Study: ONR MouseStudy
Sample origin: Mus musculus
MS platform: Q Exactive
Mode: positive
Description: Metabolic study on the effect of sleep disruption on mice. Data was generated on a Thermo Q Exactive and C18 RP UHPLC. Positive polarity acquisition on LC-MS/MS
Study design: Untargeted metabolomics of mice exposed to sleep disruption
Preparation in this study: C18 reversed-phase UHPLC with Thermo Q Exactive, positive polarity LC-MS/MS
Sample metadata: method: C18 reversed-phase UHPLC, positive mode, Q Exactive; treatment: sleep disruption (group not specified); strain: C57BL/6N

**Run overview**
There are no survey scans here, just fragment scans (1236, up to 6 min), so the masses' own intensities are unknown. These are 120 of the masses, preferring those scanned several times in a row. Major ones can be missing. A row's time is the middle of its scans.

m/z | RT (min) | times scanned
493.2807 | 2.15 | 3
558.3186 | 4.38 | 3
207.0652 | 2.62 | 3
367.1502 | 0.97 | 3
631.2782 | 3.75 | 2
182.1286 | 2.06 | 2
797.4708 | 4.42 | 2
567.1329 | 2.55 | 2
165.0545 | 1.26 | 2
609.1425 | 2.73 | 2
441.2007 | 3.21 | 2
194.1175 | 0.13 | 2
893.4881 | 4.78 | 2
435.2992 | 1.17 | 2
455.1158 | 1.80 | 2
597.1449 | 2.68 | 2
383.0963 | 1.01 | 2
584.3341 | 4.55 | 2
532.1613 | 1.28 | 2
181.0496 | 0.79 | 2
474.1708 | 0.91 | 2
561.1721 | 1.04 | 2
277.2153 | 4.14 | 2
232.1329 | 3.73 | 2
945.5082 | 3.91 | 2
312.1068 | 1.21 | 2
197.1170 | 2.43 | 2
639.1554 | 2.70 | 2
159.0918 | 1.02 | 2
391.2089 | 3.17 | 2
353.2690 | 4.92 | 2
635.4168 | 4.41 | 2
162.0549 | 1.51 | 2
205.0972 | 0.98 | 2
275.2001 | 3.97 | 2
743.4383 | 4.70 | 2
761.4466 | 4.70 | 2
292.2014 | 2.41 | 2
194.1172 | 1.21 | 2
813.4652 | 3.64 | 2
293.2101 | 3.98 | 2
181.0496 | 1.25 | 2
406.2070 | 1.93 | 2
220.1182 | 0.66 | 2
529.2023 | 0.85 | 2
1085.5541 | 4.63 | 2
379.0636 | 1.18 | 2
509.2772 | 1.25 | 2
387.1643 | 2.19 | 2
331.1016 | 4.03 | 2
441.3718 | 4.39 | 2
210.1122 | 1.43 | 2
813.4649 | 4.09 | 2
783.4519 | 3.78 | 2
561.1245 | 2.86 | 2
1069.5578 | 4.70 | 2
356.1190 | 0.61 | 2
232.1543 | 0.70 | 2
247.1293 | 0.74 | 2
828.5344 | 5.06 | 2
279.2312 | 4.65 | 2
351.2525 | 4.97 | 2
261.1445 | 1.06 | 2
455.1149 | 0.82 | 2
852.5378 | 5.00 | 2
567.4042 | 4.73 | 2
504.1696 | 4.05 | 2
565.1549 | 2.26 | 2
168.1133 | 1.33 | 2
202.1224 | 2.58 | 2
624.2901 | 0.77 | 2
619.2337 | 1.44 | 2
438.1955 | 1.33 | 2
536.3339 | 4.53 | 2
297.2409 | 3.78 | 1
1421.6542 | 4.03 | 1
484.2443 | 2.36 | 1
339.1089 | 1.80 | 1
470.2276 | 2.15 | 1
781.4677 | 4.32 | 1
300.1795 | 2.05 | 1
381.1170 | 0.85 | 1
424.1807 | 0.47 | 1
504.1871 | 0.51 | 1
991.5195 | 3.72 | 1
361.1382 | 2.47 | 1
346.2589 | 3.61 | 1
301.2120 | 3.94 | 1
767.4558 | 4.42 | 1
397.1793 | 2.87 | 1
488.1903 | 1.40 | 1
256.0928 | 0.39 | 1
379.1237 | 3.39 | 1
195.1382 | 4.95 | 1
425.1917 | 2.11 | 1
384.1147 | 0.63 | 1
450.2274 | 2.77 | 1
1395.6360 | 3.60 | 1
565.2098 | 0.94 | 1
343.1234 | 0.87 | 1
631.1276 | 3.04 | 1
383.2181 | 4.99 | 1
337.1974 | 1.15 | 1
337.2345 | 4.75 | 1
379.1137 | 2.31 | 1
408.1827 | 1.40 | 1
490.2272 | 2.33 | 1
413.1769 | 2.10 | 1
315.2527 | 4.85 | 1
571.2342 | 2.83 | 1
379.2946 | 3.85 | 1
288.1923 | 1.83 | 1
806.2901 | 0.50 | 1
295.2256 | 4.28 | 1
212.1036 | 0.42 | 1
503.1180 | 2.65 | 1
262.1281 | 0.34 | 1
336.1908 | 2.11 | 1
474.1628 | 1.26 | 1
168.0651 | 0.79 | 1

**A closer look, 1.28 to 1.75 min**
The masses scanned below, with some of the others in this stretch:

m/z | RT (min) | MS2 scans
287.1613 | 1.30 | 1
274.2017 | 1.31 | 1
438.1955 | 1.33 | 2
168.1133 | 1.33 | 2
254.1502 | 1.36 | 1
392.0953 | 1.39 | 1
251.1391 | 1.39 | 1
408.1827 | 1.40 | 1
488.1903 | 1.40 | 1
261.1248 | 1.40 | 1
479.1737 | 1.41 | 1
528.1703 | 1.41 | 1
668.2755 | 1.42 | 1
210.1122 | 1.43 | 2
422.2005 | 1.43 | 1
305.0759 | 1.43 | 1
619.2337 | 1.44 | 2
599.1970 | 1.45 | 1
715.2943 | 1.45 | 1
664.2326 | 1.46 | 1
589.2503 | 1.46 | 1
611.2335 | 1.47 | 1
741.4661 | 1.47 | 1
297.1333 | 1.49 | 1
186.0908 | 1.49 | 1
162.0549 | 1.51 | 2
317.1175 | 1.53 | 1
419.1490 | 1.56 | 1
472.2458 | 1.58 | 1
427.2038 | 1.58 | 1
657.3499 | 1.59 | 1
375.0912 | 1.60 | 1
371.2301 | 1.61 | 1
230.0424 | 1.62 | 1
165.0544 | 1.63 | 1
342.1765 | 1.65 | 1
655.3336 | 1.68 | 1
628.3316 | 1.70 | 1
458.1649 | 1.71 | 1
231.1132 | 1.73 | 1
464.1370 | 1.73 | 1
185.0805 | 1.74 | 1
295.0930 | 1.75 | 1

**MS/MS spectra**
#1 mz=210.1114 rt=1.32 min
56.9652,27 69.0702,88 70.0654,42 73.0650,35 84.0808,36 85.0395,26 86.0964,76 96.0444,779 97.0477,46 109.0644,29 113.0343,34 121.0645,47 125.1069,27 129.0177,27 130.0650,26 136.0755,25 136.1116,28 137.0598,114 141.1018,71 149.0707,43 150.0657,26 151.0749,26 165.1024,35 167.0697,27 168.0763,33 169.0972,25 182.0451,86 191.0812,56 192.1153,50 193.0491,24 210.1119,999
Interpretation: Best ion formula, uncertain: C11H16NO3+. Possibly formed in the source.

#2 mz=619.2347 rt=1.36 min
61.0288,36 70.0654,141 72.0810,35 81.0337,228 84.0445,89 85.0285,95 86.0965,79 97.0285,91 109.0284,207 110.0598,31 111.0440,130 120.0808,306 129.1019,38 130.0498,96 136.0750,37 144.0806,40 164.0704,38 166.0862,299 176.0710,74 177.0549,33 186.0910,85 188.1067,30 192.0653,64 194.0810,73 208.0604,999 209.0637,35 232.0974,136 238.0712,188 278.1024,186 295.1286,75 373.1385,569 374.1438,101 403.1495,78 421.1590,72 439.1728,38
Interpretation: Likely formula C26H38N2O15 ([M+H]+, ion C26H39N2O15+).

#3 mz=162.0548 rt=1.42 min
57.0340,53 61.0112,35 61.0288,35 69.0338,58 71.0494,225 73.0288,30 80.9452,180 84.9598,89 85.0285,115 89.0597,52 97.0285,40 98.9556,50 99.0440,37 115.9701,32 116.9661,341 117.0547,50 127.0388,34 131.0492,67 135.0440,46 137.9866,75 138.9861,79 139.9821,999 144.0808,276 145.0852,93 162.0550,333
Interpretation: The ion is C9H8NO2+. A better scan would help confirm this. Much of the strong signal is not assigned to this ion.

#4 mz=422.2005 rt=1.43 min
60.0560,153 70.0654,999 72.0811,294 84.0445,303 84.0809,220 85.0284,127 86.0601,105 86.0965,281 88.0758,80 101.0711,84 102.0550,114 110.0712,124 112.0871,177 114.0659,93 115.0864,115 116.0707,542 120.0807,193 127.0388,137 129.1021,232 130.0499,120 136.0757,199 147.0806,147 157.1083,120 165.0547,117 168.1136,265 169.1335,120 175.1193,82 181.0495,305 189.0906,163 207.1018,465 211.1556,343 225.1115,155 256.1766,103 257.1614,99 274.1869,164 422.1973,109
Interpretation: Best ion formula, uncertain: C17H29N5NaO6+. Another ion of the same compound would help confirm this.

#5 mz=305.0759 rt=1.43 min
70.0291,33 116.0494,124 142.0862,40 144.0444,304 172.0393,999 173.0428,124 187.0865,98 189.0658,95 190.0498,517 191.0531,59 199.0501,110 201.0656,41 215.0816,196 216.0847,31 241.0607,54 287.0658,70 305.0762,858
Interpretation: [M+H]+ of C14H12N2O6; a weak lead is 2-(2-oxo-1,2-dihydroquinoline-4-carboxamido)succinic acid, O=C(O)CC(NC(=O)c1cc(O)nc2ccccc12)C(=O)O or something close to it. Likely class: Carboxylic acids and derivatives.
Structure candidates for C14H12N2O6 [M+H]+, most likely first: 2-(2-oxo-1,2-dihydroquinoline-4-carboxamido)succinic acid, O=C(O)CC(NC(=O)c1cc(O)nc2ccccc12)C(=O)O 0.30; something else 0.70

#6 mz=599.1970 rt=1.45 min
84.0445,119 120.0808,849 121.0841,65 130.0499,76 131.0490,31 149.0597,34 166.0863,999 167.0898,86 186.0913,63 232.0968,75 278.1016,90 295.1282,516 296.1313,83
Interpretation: Small ions: 130.0499 C5H8NO3+, 120.0808 C8H10N+, 84.0445 C4H6NO+.

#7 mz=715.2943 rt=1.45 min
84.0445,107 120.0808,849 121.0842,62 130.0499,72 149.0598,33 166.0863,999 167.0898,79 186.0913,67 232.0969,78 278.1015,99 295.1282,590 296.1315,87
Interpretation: Small ions: 130.0499 C5H8NO3+, 120.0808 C8H10N+, 84.0445 C4H6NO+.

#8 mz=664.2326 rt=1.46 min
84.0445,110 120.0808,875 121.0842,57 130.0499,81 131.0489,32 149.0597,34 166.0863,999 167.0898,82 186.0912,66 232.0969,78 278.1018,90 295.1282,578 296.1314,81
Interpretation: Likely formula C29H35N7O10 ([M+Na]+, ion C29H35N7NaO10+). Another ion of the same compound would help confirm this.

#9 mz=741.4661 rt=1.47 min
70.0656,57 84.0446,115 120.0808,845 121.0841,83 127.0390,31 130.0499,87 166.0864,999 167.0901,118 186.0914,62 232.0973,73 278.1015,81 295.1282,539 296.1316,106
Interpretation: Small ions: 130.0499 C5H8NO3+, 120.0808 C8H10N+, 84.0446 C4H6NO+, 70.0656 C4H8N+.

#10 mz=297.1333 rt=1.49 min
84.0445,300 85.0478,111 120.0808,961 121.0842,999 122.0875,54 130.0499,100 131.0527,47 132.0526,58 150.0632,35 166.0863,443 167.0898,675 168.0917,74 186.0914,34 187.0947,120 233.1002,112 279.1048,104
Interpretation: Small ions: 130.0499 C5H8NO3+, 120.0808 C8H10N+, 84.0445 C4H6NO+.

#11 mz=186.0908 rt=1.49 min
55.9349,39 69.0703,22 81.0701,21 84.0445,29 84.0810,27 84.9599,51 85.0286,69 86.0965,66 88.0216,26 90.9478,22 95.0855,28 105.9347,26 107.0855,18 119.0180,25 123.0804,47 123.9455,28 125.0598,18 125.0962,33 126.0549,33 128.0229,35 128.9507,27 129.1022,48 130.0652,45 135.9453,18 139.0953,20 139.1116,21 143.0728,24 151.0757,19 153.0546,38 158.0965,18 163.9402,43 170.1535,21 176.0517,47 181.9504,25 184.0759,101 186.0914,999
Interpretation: Losses from the precursor: CO to 158.0965. Small ions: 130.0652 C9H8N+, 95.0855 C7H11+, 84.0810 C5H10N+, 84.0445 C4H6NO+, 69.0703 C5H9+.

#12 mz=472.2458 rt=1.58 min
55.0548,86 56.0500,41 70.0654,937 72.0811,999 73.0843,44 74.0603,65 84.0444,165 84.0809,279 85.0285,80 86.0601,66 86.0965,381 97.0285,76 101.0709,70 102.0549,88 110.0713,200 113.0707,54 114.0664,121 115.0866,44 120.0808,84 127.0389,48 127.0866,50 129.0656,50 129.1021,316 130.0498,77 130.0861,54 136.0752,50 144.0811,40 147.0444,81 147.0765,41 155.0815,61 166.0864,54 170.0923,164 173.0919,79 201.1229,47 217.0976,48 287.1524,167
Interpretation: Small ions: 86.0965 C5H12N+, 84.0809 C5H10N+, 84.0444 C4H6NO+, 72.0811 C4H10N+, 70.0654 C4H8N+.

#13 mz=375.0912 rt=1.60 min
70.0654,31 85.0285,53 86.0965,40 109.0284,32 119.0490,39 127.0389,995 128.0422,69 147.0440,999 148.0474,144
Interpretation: Small ions: 85.0285 C4H5O2+. Ranked ion formulas (unconfirmed): C14H14F3N4O5+ 0.10.

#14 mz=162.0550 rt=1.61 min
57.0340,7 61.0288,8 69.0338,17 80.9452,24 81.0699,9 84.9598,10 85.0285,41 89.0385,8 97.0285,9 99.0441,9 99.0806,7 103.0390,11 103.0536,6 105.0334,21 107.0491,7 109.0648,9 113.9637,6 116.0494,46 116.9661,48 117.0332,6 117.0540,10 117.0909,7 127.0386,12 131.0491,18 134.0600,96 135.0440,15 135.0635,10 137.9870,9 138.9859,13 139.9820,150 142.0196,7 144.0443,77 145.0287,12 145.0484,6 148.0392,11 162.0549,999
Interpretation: Losses from the precursor: H2O to 144.0443, HCN to 135.0440, CO to 134.0600, CH2O2 to 116.0494. Likely formula C9H7NO2 ([M+H]+, ion C9H8NO2+).
Structure candidates for C9H7NO2 [M+H]+, most likely first: 2,4-Quinolinediol, Oc1cc(O)c2ccccc2n1 0.13; 2,3-dihydroisoquinoline-1,4-dione, O=C1CNC(=O)c2ccccc21 0.04; quinoline-2,6-diol, Oc1ccc2nc(O)ccc2c1 0.03; 1,2-dihydroisoquinoline-3,4-dione, O=C1NCc2ccccc2C1=O 0.03; something else 0.77

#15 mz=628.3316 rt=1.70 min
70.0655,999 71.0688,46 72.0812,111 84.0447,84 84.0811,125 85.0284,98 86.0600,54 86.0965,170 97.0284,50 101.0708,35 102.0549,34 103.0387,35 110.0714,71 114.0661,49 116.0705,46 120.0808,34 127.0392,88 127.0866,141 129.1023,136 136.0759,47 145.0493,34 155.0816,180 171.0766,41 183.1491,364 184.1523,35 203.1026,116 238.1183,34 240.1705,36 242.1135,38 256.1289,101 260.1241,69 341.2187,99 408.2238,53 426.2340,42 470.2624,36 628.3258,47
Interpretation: Small ions: 155.0816 C7H11N2O2+, 129.1023 C6H13N2O+, 86.0965 C5H12N+, 84.0811 C5H10N+, 70.0655 C4H8N+.

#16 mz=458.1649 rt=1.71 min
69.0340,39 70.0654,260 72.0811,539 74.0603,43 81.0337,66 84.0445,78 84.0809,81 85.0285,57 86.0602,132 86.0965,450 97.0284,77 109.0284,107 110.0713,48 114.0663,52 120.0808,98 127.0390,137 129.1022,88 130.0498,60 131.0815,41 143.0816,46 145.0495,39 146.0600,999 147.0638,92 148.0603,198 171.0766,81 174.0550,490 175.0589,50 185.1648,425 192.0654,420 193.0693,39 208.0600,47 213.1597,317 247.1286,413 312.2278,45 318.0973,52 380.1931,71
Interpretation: Best ion formula, uncertain: C20H28NO11+.

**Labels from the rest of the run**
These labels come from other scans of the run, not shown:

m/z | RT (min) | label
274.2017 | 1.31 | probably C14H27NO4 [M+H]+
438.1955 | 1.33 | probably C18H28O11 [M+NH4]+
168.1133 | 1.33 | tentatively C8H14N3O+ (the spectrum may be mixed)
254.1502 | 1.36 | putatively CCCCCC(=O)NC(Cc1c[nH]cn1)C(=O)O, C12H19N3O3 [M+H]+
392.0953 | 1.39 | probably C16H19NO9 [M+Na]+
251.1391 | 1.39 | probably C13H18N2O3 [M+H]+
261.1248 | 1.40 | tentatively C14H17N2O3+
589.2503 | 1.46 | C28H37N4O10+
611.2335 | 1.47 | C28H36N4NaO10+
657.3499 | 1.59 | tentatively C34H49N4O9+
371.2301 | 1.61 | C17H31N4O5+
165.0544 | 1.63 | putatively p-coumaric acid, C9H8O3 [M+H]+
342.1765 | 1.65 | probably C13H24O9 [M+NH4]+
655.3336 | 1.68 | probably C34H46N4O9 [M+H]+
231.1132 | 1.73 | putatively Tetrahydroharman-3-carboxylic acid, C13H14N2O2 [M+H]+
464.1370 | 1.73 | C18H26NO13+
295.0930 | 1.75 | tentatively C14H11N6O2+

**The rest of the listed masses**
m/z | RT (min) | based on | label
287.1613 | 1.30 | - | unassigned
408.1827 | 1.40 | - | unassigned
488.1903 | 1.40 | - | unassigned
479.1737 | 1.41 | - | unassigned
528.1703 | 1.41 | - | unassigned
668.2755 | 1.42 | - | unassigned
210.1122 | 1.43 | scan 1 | tentatively C11H16NO3+
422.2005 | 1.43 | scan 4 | tentatively C17H29N5NaO6+
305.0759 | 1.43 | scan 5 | tentatively 2-(2-oxo-1,2-dihydroquinoline-4-carboxamido)succinic acid or an isomer, C14H12N2O6 [M+H]+
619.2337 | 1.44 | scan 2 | probably C26H38N2O15 [M+H]+
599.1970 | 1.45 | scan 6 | unassigned
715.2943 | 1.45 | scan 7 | unassigned
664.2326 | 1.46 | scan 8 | probably C29H35N7O10 [M+Na]+
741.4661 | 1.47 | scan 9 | unassigned
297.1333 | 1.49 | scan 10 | unassigned
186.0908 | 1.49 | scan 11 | unassigned
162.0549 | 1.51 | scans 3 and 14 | probably C9H7NO2 [M+H]+
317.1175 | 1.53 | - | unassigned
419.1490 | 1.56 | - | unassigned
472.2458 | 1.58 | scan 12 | unassigned
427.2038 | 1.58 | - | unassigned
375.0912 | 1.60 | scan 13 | unassigned
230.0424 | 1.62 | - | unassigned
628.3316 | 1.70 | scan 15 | unassigned
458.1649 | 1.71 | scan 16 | tentatively C20H28NO11+
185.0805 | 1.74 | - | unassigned